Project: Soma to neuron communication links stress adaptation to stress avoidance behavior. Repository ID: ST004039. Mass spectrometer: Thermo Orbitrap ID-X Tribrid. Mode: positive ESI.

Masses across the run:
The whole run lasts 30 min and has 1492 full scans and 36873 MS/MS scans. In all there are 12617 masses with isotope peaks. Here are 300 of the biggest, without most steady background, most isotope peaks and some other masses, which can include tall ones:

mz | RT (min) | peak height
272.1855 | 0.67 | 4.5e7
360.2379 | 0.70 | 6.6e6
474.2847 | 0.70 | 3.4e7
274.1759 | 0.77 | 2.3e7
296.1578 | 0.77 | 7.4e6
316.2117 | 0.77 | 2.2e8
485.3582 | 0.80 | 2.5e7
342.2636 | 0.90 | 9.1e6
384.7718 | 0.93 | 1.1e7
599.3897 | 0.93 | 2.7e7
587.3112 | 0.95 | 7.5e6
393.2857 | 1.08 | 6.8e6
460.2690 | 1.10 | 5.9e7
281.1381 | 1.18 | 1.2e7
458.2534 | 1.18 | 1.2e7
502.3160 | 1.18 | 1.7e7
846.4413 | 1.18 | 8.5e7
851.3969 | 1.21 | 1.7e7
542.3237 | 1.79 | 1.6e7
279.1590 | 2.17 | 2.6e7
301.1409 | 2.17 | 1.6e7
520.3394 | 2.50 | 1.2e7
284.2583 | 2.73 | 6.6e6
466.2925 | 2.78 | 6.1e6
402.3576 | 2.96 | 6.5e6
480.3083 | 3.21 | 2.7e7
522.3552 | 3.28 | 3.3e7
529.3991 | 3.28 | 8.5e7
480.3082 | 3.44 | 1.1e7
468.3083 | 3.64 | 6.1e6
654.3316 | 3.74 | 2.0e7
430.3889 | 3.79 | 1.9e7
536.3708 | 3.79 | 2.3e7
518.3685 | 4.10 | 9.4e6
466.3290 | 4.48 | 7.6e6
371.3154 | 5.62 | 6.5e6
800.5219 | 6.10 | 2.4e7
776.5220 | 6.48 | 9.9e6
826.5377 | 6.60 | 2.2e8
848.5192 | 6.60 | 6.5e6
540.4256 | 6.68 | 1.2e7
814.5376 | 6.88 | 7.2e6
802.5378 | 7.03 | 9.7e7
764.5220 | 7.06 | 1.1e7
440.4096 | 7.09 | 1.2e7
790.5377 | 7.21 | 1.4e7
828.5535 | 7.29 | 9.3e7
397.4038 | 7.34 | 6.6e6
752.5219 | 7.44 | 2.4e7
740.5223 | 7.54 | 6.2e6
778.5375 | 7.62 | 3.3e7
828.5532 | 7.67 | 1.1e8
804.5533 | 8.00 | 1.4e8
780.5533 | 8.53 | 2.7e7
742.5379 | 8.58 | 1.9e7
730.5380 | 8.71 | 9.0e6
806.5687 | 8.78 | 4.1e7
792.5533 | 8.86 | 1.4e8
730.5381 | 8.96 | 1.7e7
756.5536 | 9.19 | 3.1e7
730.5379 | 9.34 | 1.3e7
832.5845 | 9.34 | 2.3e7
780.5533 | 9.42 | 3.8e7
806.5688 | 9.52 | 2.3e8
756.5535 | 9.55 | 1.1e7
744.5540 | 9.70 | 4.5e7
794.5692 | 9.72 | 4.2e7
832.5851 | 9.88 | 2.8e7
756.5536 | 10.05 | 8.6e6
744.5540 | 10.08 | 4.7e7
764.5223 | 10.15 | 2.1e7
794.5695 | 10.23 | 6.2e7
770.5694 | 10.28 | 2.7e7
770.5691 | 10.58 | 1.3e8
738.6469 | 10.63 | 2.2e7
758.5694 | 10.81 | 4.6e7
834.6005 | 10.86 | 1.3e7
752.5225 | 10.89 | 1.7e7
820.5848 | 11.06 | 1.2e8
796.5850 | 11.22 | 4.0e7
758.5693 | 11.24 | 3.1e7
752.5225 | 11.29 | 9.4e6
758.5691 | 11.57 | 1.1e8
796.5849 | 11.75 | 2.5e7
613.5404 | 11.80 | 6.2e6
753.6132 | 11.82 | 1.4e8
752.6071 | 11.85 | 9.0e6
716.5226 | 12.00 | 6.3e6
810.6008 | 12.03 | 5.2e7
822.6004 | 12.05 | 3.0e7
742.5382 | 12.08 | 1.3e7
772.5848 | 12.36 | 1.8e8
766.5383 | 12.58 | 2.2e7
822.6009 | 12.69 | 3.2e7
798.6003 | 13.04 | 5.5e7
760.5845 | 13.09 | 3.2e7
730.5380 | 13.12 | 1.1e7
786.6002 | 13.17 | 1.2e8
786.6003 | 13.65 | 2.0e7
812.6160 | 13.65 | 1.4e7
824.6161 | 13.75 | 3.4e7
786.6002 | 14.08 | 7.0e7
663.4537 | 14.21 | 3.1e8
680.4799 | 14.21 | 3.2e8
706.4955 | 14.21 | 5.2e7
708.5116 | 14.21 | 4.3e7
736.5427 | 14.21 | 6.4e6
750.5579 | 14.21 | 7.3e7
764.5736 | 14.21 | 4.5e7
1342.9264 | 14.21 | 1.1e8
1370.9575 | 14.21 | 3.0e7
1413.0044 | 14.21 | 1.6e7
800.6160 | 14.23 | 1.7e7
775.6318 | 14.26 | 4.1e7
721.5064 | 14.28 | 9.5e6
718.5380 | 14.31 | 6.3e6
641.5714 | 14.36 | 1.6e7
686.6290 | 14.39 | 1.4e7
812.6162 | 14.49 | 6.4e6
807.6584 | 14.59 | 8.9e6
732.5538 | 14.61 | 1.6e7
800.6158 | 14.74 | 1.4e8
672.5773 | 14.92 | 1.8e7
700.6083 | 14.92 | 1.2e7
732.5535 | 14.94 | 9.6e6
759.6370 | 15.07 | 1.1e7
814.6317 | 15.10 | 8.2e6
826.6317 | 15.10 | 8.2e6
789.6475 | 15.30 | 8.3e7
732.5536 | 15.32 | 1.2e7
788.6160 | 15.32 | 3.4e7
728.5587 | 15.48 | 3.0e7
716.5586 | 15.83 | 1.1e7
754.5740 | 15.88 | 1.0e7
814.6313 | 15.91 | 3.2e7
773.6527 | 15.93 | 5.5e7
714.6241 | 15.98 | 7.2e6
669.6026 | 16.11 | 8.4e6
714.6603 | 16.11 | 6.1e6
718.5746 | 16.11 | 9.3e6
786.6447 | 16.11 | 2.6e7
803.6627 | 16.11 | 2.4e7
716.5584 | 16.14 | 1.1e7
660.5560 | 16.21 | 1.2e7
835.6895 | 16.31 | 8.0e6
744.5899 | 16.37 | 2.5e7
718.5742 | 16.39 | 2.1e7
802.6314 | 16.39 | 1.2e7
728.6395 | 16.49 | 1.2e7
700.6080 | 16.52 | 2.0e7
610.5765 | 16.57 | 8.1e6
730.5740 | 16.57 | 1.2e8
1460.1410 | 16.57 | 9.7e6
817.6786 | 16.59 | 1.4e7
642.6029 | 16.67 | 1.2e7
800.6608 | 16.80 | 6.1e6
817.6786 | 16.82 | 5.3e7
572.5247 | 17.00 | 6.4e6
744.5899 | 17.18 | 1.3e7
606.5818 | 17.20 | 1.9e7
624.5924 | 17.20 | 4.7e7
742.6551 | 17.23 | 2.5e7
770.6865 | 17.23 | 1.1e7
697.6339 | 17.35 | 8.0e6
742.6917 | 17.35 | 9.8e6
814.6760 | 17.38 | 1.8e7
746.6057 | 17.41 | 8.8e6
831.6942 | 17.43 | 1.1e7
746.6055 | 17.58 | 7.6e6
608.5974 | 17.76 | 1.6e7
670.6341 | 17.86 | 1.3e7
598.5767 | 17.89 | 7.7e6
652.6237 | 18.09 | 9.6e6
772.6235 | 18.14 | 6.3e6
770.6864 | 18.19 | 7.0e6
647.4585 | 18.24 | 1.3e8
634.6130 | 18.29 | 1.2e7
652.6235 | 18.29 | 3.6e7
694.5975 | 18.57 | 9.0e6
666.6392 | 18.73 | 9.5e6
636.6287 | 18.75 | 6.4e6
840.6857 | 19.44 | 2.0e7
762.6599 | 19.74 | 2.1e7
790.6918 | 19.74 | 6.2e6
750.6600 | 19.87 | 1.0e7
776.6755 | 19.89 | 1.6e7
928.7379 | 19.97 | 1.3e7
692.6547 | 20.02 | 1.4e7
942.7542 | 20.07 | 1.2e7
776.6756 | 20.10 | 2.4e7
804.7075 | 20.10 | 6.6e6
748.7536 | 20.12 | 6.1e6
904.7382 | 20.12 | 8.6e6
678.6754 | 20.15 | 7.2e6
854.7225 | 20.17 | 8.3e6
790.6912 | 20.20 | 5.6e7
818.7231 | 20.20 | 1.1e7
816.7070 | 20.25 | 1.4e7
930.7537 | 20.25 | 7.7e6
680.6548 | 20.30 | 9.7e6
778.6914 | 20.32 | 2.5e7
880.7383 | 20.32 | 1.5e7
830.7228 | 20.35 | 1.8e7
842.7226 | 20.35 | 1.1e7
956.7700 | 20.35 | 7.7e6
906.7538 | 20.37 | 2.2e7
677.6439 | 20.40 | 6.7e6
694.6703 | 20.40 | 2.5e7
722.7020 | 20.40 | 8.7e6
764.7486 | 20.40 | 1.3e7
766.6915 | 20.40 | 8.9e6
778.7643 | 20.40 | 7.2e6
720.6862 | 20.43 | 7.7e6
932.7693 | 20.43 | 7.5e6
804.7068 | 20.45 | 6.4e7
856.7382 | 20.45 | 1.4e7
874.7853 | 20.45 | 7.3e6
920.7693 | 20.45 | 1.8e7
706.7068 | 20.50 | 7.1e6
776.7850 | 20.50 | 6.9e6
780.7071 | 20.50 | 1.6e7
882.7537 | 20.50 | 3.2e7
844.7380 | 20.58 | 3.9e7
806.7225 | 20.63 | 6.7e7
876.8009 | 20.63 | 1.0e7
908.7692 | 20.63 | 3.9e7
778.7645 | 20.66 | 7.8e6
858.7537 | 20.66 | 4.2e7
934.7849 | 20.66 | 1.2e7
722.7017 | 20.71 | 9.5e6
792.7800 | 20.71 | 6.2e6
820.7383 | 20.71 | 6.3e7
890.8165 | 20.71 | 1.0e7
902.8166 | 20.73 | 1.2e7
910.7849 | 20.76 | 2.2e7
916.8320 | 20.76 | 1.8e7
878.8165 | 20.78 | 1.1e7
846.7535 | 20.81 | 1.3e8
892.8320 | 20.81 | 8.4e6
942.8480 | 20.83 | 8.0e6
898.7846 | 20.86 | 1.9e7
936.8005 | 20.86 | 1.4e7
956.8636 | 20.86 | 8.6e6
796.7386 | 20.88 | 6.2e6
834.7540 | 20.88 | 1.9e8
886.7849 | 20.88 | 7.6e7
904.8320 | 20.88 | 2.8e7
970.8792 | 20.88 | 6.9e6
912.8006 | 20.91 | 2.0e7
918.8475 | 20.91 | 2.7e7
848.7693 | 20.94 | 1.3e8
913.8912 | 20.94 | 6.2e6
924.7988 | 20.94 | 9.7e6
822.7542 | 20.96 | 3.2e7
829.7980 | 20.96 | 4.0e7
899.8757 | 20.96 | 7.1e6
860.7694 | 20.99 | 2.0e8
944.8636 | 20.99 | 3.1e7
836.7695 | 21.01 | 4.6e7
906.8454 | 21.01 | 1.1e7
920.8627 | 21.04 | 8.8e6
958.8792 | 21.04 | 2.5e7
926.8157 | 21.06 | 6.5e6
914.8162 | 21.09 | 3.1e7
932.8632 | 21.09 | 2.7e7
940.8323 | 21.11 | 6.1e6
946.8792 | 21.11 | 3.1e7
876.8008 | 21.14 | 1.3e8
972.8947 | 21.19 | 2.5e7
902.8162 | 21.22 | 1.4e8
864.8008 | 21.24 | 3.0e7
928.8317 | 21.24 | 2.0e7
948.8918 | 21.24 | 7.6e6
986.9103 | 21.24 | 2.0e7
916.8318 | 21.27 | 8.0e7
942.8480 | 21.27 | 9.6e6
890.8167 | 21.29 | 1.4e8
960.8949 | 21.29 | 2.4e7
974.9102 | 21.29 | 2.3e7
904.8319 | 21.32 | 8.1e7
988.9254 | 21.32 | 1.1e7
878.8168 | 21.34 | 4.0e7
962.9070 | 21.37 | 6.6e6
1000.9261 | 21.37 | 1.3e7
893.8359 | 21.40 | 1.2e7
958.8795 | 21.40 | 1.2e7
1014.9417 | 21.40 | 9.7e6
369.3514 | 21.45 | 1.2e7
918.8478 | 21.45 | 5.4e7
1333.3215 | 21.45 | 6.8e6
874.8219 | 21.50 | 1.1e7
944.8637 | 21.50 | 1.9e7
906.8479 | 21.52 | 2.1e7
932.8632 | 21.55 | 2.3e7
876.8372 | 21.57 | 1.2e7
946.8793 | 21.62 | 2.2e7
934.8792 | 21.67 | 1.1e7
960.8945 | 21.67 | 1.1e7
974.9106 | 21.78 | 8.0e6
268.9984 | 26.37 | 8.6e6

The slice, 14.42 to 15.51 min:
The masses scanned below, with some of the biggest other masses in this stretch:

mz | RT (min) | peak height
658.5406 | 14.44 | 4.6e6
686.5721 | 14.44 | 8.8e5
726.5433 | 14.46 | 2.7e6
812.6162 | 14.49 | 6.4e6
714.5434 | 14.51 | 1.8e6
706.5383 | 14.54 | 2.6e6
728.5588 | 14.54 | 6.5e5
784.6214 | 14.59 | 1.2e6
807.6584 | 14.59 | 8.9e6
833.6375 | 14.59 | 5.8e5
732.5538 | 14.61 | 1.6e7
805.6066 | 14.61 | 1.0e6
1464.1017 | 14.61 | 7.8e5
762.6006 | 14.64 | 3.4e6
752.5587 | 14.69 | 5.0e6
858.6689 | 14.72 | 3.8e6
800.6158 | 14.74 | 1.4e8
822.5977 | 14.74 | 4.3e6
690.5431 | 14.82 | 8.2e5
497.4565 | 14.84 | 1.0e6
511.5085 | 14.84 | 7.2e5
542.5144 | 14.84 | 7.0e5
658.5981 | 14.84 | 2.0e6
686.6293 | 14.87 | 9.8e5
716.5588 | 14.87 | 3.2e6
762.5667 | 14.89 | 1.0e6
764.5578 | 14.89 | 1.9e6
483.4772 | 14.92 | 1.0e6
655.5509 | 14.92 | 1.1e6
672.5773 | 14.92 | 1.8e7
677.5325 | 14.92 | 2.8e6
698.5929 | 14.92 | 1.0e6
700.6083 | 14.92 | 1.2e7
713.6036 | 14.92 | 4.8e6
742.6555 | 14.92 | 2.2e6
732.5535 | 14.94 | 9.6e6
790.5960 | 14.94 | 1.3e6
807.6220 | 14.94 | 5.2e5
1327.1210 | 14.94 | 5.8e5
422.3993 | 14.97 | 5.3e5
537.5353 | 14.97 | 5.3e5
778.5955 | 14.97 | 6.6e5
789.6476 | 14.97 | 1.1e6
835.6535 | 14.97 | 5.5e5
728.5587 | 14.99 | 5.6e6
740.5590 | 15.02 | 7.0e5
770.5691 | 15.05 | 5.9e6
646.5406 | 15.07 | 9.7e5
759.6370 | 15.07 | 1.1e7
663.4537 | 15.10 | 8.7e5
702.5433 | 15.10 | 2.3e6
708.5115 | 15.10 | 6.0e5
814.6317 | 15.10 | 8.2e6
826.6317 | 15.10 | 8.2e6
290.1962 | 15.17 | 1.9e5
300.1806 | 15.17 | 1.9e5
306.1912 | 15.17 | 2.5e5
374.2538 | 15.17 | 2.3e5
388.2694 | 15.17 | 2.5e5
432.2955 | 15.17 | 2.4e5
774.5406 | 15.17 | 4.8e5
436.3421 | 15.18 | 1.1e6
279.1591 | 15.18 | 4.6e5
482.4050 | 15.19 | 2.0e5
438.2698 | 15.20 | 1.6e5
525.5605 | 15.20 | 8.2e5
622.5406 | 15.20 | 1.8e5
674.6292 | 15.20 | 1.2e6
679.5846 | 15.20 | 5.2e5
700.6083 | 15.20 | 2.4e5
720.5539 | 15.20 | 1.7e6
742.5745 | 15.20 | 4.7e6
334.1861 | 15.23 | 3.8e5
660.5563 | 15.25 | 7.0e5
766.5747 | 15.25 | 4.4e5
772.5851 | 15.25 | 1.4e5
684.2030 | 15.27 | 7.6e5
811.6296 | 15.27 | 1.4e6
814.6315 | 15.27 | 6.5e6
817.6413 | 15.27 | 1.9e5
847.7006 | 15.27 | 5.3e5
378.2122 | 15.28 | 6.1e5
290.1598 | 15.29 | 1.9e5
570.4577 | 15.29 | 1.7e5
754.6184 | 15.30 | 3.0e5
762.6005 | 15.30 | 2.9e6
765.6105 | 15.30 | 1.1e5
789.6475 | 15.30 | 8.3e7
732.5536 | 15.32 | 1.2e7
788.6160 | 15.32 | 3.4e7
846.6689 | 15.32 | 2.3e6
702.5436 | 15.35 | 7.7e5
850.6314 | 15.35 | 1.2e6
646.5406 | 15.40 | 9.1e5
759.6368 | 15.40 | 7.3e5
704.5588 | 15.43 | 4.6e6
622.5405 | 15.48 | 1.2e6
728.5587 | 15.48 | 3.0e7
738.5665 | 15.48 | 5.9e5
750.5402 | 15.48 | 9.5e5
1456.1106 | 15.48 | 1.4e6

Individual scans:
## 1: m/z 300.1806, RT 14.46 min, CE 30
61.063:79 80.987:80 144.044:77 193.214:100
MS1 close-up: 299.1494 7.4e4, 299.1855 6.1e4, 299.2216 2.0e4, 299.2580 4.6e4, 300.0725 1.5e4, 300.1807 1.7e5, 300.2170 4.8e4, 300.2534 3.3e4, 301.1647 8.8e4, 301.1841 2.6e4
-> Tentative composition C15H26NO5+. A better scan would help confirm this. Much of the strong signal is not assigned to this ion.

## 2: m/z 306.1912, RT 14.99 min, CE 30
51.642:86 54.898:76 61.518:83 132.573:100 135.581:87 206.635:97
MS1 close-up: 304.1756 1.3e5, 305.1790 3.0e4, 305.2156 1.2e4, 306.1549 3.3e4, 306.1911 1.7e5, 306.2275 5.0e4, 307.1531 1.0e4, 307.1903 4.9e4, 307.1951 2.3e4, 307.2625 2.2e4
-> Tentative composition C14H28NO6+. A better scan would help confirm this. Much of the strong signal is not assigned to this ion.

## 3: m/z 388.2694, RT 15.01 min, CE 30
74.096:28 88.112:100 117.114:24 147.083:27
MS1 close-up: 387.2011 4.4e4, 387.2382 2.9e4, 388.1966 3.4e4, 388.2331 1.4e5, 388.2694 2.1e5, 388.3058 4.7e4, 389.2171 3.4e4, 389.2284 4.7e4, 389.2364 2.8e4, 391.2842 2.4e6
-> Tentative composition C20H38NO6+. Confidence 0.60. The spectrum may be mixed.
Structure candidates for C20H34O6 [M+NH4]+, most likely first:
- TXB2, CCCCCC(O)C=CC1OC(O)CC(O)C1CC=CCCCC(=O)O (14%)
- not listed (86%)

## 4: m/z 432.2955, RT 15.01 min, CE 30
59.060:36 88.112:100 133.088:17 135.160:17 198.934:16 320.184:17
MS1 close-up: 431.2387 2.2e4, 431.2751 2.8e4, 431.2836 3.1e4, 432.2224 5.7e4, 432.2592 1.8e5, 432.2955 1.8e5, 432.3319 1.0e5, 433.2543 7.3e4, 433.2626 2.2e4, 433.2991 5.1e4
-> Tentative composition C22H42NO7+. A better scan would help confirm this. Confidence 0.88. The spectrum may be mixed.

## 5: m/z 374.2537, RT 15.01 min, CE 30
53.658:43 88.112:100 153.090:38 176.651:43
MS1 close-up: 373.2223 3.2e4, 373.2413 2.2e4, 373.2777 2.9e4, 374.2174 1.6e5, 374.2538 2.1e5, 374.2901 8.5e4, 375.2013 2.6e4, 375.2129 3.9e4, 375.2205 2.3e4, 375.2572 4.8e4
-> Tentative composition C19H36NO6+. A better scan would help confirm this. Confidence 0.86. The spectrum may be mixed.

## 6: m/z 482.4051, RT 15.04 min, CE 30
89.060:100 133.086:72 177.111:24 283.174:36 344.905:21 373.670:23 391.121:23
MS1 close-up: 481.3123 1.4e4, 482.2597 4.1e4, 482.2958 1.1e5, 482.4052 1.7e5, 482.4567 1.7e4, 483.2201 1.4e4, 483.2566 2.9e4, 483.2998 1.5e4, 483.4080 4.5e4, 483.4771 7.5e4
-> C25H56NO7+; most likely C25H52O7 as [M+NH4]+. No structure assigned. Confidence 0.91. Class: Organooxygen compounds.
Structure candidates for C25H52O7 [M+NH4]+, most likely first:
- CCCCCCCCCCCCCOCCOCCOCCOCCOCCOCCO (28%)
- CCCCCCCCCCCC(C)OCCOCCOCCOCCOCCOCCO (in silico) (6%)
- not listed (66%)

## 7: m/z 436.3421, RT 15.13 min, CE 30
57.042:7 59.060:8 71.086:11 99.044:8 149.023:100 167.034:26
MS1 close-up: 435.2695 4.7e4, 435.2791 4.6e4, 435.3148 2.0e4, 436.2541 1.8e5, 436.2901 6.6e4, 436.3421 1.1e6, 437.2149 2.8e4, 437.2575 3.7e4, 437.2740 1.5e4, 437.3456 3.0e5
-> C26H46NO4+; most likely C26H42O4 as [M+NH4]+. No structure assigned. Confidence 0.95. Class: Benzene and substituted derivatives.

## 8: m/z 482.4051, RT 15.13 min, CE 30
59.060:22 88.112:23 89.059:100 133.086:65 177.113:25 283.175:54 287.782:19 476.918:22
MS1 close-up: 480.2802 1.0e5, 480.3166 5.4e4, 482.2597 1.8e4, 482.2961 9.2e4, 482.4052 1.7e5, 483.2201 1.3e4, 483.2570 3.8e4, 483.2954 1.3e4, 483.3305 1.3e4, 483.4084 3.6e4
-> The ion is C25H56NO7+. Confidence 0.98. Class: Organooxygen compounds.

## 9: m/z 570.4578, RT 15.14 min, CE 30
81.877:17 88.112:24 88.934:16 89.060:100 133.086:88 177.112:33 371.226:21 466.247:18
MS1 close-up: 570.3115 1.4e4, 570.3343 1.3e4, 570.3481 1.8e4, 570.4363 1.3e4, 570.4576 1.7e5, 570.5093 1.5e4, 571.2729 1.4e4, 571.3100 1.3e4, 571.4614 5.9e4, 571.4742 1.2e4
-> The ion is C29H64NO9+. Confidence 0.97. Class: Organooxygen compounds.

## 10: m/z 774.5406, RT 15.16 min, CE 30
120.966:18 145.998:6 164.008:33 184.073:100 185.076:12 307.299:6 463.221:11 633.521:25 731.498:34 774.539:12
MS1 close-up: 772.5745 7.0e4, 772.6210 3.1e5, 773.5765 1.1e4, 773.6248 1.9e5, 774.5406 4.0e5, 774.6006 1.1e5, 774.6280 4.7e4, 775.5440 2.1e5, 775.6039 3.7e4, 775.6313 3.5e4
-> The ion is C43H78NNaO7P+. Confidence 0.90. Class: Glycerophospholipids. Another ion of the same compound would help confirm this.

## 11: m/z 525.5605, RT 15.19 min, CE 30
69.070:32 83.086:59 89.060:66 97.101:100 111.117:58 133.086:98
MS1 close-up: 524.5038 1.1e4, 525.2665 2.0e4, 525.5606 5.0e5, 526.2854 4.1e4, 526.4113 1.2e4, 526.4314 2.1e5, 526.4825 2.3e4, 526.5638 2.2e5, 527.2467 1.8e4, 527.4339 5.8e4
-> Tentative composition C35H73O2+. Confidence 0.58.
Structure candidates for C35H72O2 [M+H]+, most likely first:
- OCCCCCCCCCCCCCCCCCCCCCCCCCCCCCCCCCCCO (in silico) (9%)
- pentatriacontane-1,19-diol, CCCCCCCCCCCCCCCCC(O)CCCCCCCCCCCCCCCCCCO (7%)
- CCCCCCCCCCCCCCCCCC(O)CCCCCCCCCCCCCCCCCO (in silico) (3%)
- not listed (81%)

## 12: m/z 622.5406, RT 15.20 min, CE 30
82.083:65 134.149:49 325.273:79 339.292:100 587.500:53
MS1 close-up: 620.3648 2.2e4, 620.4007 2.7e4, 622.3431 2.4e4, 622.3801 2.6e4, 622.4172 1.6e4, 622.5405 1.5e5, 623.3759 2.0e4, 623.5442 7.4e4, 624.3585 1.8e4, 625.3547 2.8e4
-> Tentative composition C38H72NO5+. Confidence 0.82. Class: Glycerolipids.

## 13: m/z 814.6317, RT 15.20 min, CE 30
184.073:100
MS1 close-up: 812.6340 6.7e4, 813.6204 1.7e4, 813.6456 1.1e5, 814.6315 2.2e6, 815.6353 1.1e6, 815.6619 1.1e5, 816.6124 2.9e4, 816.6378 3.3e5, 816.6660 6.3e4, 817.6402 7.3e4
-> C46H89NO8P+; most likely C46H88NO8P as [M+H]+. No structure assigned. Confidence 1.00. Class: Glycerophospholipids.

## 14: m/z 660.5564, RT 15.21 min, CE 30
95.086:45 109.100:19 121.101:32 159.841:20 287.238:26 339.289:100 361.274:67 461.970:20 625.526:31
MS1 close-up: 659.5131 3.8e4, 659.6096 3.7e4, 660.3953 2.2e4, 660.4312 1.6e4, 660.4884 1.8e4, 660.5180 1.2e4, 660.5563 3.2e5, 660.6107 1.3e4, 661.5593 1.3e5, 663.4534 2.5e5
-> C41H74NO5+; most likely C41H70O5 as [M+NH4]+. No structure assigned.

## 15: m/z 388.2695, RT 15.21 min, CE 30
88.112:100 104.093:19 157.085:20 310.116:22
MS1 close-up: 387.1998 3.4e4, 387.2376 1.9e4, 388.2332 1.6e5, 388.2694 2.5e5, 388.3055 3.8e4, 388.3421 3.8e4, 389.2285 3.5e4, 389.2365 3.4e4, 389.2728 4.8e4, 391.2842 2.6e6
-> Tentative composition C20H38NO6+. Confidence 0.64. The spectrum may be mixed.
Structure candidates for C20H34O6 [M+NH4]+, most likely first:
- TXB2, CCCCCC(O)C=CC1OC(O)CC(O)C1CC=CCCCC(=O)O (14%)
- not listed (86%)

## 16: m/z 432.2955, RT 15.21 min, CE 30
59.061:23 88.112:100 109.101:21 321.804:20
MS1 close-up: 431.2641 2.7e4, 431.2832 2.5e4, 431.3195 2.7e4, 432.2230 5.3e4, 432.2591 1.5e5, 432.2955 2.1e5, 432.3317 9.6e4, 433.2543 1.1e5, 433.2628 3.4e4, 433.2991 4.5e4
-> Tentative composition C22H42NO7+. A better scan would help confirm this. Confidence 0.88. The spectrum may be mixed.

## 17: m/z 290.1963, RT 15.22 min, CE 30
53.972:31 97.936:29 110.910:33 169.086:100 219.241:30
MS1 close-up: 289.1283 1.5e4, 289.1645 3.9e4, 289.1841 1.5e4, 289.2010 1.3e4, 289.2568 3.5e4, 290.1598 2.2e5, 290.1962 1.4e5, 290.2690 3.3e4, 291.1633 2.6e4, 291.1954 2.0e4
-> Tentative composition C14H28NO5+. A better scan would help confirm this. Much of the strong signal is not assigned to this ion. The spectrum may be mixed.

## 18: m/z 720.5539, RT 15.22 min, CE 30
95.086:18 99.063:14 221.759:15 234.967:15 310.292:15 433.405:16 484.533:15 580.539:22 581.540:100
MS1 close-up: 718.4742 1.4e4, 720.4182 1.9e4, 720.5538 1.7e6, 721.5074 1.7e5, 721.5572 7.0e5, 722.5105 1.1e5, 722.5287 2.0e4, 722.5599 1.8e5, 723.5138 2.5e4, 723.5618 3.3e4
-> Tentative composition C39H79NO8P+. Confidence 0.85. Class: Glycerophospholipids.

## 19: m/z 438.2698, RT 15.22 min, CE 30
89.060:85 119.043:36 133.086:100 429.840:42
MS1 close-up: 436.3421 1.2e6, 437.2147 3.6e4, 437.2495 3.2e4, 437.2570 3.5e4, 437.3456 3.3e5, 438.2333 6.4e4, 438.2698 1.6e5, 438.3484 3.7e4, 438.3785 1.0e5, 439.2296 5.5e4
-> Tentative composition C20H40NO9+. Another ion of the same compound would help confirm this. Confidence 0.64. The spectrum may be mixed.

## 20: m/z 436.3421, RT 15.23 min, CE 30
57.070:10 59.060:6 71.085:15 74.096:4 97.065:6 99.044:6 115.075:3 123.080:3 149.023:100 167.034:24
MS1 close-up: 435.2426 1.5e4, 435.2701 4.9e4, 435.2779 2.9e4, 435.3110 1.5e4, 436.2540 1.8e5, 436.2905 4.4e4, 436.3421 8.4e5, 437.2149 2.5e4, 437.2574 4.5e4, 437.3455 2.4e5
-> C26H46NO4+; most likely C26H42O4 as [M+NH4]+. No structure assigned. Confidence 0.97. Class: Benzene and substituted derivatives.

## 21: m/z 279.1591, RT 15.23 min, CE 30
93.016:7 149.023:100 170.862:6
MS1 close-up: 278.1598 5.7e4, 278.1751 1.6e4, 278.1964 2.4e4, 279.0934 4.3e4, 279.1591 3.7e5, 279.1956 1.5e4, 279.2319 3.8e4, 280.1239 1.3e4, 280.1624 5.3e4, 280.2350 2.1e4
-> C16H23O4+; most likely C16H22O4 as [M+H]+. No structure assigned. Confidence 0.76. Class: Benzene and substituted derivatives.

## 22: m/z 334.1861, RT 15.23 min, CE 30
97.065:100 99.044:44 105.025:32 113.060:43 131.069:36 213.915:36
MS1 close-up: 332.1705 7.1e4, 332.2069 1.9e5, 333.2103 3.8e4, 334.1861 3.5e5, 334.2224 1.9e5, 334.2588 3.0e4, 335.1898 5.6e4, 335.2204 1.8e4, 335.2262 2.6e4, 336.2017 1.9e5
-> C15H28NO7+; most likely C15H24O7 as [M+NH4]+. No structure assigned. A better scan would help confirm this. Confidence 0.75.

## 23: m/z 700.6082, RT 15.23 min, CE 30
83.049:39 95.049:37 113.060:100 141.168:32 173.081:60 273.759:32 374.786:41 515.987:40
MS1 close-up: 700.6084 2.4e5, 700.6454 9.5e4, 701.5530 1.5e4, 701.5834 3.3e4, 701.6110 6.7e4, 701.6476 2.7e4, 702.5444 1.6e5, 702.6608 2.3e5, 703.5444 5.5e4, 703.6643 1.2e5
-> C41H82NO7+; most likely C41H78O7 as [M+NH4]+. No structure assigned. A better scan would help confirm this. Confidence 0.86.

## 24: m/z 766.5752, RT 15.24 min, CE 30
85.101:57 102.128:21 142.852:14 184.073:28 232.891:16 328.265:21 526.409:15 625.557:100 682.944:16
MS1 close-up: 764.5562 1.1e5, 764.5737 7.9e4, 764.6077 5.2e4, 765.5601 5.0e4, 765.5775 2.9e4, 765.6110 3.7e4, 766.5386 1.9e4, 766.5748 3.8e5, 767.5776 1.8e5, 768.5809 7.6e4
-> Tentative composition C44H81NO7P+. A better scan would help confirm this.

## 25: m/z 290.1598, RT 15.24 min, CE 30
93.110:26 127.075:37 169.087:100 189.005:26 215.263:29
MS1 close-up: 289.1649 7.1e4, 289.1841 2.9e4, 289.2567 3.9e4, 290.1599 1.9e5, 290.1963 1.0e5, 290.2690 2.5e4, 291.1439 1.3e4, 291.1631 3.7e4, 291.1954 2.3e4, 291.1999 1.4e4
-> The ion is C13H24NO6+. A better scan would help confirm this. Confidence 0.92.

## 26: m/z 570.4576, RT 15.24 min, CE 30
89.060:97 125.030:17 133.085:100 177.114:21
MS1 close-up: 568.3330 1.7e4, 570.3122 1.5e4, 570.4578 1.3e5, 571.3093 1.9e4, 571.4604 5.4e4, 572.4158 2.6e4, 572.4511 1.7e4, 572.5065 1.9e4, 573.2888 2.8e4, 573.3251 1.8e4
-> The ion is C29H64NO9+. Confidence 0.97. Class: Organooxygen compounds.

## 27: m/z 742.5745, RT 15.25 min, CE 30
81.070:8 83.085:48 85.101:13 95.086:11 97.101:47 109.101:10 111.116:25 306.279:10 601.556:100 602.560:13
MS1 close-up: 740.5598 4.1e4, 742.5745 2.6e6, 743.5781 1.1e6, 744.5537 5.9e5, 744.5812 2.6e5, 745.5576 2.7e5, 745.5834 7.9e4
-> Tentative composition C42H81NO7P+.

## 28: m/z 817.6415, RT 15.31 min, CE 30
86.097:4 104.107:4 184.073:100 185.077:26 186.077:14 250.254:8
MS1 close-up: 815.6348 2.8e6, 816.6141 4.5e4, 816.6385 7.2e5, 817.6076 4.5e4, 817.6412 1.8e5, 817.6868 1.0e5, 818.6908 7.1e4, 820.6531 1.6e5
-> The ion is C45H90N2O8P+. Another ion of the same compound would help confirm this. Confidence 0.90.

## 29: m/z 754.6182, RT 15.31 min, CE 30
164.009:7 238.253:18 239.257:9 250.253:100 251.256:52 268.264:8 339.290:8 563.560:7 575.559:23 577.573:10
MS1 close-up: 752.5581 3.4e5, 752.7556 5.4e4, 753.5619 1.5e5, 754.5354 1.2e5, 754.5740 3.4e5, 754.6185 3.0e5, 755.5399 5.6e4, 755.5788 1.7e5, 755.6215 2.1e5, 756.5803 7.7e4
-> C44H84NO8+; most likely C44H83NO8 as [M+H]+. No structure assigned. Confidence 0.94. Class: Sphingolipids.

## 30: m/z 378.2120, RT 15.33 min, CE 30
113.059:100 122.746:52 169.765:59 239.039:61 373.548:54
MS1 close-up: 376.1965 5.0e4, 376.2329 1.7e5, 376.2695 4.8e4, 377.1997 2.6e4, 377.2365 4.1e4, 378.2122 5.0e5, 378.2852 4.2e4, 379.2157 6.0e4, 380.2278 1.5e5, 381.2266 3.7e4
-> Tentative composition C17H32NO8+. A better scan would help confirm this. Much of the strong signal is not assigned to this ion.

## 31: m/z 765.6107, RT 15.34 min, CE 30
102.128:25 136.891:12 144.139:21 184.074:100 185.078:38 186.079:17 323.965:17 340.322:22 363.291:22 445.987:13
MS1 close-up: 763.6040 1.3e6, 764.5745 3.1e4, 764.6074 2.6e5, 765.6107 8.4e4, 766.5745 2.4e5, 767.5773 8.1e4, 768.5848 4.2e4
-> Tentative composition C41H86N2O8P+. Confidence 0.54.

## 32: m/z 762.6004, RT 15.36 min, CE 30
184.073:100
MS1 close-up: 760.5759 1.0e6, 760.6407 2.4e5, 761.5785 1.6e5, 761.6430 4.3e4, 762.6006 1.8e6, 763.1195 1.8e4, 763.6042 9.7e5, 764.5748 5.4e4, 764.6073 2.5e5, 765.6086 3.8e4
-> C42H85NO8P+; most likely C42H84NO8P as [M+H]+. No structure assigned. Confidence 1.00. Class: Glycerophospholipids.

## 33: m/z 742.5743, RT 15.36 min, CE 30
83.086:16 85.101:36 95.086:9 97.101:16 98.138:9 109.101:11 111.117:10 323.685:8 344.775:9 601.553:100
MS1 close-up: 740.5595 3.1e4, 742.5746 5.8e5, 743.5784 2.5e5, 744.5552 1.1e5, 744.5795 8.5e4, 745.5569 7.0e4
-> The ion is C42H81NO7P+. Confidence 0.97. Class: Glycerophospholipids.

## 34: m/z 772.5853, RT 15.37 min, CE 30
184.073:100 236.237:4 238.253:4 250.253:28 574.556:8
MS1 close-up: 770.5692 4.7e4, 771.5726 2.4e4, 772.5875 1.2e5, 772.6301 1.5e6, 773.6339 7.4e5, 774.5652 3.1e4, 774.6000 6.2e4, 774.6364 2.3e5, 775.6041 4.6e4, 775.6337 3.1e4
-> C43H83NO8P+; most likely C43H82NO8P as [M+H]+. No structure assigned. Confidence 1.00. Class: Glycerophospholipids.

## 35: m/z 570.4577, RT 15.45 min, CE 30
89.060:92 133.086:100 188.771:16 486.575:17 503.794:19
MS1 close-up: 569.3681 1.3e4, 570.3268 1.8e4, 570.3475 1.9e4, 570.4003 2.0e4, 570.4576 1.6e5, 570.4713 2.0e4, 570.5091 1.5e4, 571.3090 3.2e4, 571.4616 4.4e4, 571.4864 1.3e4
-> C29H64NO9+; most likely C29H60O9 as [M+NH4]+. No structure assigned. Confidence 0.86. Class: Organooxygen compounds. A better scan would help confirm this.
Structure candidates for C29H60O9 [M+NH4]+, most likely first:
- CCCCCCCCCCCCCOCCOCCOCCOCCOCCOCCOCCOCCO (29%)
- CC(C)CCCCCCCCCCOCCOCCOCCOCCOCCOCCOCCOCCO (4%)
- CCCCCCCCCCCCOCC(C)OCCOCCOCCOCCOCCOCCOCCO (3%)
- not listed (64%)

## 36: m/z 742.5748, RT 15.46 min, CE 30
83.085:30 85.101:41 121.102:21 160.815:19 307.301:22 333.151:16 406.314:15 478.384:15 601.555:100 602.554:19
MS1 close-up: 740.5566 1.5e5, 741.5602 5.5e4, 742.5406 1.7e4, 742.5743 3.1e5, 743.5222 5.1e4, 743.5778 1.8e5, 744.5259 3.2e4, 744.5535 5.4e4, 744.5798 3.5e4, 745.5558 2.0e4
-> Mass differences fit C2H8NO4P to 601.555. Tentative composition C42H81NO7P+. Confidence 0.83. Class: Glycerophospholipids.

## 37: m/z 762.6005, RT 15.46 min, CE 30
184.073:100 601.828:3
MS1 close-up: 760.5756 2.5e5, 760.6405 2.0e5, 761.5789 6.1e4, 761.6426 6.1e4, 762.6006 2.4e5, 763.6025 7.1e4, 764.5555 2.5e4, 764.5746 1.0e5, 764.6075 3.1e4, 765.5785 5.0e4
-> phosphatidylcholine; PC 34:0; C42H84NO8P; [M+H]+.

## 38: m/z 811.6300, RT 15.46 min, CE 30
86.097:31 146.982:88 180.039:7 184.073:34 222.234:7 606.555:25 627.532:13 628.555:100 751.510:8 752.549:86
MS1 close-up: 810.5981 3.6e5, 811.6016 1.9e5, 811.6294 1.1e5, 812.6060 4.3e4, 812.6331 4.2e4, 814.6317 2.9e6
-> Likely the lipid SM 39:1;O3 (C44H89N2O7P, [M+Na]+). Confidence 0.79. The spectrum may be mixed.

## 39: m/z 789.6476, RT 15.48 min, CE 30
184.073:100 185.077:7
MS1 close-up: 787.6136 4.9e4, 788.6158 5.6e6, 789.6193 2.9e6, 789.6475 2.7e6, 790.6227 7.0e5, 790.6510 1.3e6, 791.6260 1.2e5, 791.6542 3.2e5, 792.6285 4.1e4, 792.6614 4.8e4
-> Appears at about the same time as scan 38, and the two masses fit one molecule, C44H89N2O7P, as [M+Na]+ there and [M+H]+ here. So this ion is probably C44H90N2O7P+.

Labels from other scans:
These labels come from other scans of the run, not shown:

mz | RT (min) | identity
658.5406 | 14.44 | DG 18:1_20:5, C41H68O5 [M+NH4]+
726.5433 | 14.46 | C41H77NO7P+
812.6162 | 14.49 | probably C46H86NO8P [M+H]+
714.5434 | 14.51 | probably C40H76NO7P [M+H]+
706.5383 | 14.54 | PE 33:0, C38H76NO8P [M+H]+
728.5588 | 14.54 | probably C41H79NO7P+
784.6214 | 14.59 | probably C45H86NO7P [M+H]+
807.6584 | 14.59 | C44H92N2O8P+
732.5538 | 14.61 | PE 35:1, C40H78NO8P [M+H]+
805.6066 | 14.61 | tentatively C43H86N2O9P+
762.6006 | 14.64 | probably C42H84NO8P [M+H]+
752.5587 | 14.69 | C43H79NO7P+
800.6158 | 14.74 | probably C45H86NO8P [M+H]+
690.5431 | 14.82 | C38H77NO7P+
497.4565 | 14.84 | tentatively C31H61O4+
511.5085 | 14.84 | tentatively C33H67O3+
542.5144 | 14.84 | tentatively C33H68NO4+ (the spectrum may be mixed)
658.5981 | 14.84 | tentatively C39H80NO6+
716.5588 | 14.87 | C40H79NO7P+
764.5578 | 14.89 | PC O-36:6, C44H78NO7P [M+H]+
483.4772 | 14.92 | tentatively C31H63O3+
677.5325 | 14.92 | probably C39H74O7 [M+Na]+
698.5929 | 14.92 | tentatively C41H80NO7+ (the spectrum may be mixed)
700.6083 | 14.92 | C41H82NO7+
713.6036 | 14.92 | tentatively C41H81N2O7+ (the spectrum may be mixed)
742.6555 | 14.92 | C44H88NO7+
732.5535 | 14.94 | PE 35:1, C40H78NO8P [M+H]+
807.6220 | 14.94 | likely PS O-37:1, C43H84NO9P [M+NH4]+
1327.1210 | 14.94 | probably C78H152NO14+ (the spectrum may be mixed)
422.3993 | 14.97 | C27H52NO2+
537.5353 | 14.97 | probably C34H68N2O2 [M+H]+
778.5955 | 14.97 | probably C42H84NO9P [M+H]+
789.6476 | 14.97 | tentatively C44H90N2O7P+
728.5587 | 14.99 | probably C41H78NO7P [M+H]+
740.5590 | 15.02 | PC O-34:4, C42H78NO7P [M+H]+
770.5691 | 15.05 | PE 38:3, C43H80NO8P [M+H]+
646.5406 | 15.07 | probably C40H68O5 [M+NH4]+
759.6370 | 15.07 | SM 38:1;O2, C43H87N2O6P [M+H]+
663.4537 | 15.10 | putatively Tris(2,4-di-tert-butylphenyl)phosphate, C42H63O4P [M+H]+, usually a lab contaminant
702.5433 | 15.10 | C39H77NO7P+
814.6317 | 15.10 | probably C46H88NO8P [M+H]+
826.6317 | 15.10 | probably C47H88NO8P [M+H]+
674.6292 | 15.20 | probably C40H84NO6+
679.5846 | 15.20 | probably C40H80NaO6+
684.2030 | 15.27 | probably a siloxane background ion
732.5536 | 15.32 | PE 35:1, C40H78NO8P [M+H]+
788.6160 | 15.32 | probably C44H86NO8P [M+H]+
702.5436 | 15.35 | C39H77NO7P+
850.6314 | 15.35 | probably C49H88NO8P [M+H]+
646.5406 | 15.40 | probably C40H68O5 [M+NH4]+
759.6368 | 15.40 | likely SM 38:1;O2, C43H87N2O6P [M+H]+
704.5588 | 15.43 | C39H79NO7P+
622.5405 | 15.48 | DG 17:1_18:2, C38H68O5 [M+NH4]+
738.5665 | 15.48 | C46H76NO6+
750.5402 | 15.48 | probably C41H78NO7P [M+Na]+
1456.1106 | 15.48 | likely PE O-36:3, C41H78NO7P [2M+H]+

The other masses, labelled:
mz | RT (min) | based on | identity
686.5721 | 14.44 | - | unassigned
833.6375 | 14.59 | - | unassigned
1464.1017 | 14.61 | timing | probably [2M+H]+ of the molecule that gives 732.5538 (PE 35:1)
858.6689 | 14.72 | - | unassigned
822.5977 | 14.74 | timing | probably [M+Na]+ of the molecule that gives 800.6158 (C45H86NO8P)
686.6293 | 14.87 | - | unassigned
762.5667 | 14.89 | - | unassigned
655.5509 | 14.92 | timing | probably [M+H]+ of the molecule that gives 677.5325 (C39H74O7)
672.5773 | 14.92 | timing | probably [M+NH4]+ of the molecule that gives 677.5325 (C39H74O7)
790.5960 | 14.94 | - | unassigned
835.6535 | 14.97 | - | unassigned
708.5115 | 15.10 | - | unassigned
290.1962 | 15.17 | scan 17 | tentatively C14H28NO5+ (the spectrum may be mixed)
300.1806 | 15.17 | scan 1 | tentatively C15H26NO5+ (the spectrum may be mixed)
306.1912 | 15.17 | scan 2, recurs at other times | tentatively C14H28NO6+ (the spectrum may be mixed) (perhaps background, or a peak's tail)
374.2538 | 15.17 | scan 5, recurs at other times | tentatively C19H36NO6+ (the spectrum may be mixed) (perhaps background, or a peak's tail)
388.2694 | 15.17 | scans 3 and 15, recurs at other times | tentatively C20H38NO6+ (the spectrum may be mixed) (perhaps background, or a peak's tail)
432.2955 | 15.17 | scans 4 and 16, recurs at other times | tentatively C22H42NO7+ (the spectrum may be mixed) (perhaps background, or a peak's tail)
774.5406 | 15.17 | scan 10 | probably C43H78NNaO7P+
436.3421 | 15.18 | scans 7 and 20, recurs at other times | probably C26H42O4 [M+NH4]+ (perhaps background, or a peak's tail)
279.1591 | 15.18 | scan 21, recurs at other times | probably C16H22O4 [M+H]+ (perhaps background, or a peak's tail)
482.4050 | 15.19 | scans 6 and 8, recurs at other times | probably C25H52O7 [M+NH4]+ (perhaps background, or a peak's tail)
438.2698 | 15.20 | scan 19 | tentatively C20H40NO9+ (the spectrum may be mixed)
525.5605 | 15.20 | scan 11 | tentatively C35H73O2+
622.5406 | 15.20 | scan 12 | tentatively C38H72NO5+
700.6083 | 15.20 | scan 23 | probably C41H78O7 [M+NH4]+
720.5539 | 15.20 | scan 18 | tentatively C39H79NO8P+
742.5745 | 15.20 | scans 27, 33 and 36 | tentatively C42H81NO7P+
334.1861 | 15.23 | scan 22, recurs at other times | probably C15H24O7 [M+NH4]+ (perhaps background, or a peak's tail)
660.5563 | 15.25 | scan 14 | probably C41H70O5 [M+NH4]+
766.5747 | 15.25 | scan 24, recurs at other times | tentatively C44H81NO7P+ (perhaps background, or a peak's tail)
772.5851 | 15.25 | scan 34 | probably C43H82NO8P [M+H]+
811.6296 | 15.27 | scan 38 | likely SM 39:1;O3, C44H89N2O7P [M+Na]+ (the spectrum may be mixed)
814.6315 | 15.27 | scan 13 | probably C46H88NO8P [M+H]+
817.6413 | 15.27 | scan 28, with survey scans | probably an isotope peak of 814.6315, and not the ion that its scan alone suggests
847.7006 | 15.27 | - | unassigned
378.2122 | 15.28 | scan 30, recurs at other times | tentatively C17H32NO8+ (the spectrum may be mixed) (perhaps background, or a peak's tail)
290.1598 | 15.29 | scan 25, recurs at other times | probably C13H24NO6+ (perhaps background, or a peak's tail)
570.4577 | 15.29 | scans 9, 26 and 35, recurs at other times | probably C29H60O9 [M+NH4]+ (perhaps background, or a peak's tail)
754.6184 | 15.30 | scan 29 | probably C44H83NO8 [M+H]+
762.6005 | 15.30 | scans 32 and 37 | PC 34:0, C42H84NO8P [M+H]+
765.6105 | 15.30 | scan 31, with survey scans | probably an isotope peak of 762.6005, and not the ion that its scan alone suggests
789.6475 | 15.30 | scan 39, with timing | probably [M+H]+ of the molecule that gives 811.6296 (likely SM 39:1;O3)
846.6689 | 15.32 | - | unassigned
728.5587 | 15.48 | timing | probably [M+H]+ of the molecule that gives 750.5402 (C41H78NO7P)

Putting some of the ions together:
- At 14.61 min, 2 masses probably come from one molecule, PE 35:1 (C40H78NO8P): 732.5538 [M+H]+ and 1464.1017 [2M+H]+.
- At 14.74 min, 2 masses probably come from one molecule, C45H86NO8P: 800.6158 [M+H]+ and 822.5977 [M+Na]+.
- At 14.92 min, 3 masses probably come from one molecule, C39H74O7: 677.5325 [M+Na]+, 655.5509 [M+H]+ and 672.5773 [M+NH4]+.
- At 15.27 min, 2 masses probably come from one molecule, likely SM 39:1;O3 (C44H89N2O7P): 811.6296 [M+Na]+ and 789.6475 [M+H]+.
- At 15.48 min, 2 masses probably come from one molecule, C41H78NO7P: 750.5402 [M+Na]+ and 728.5587 [M+H]+.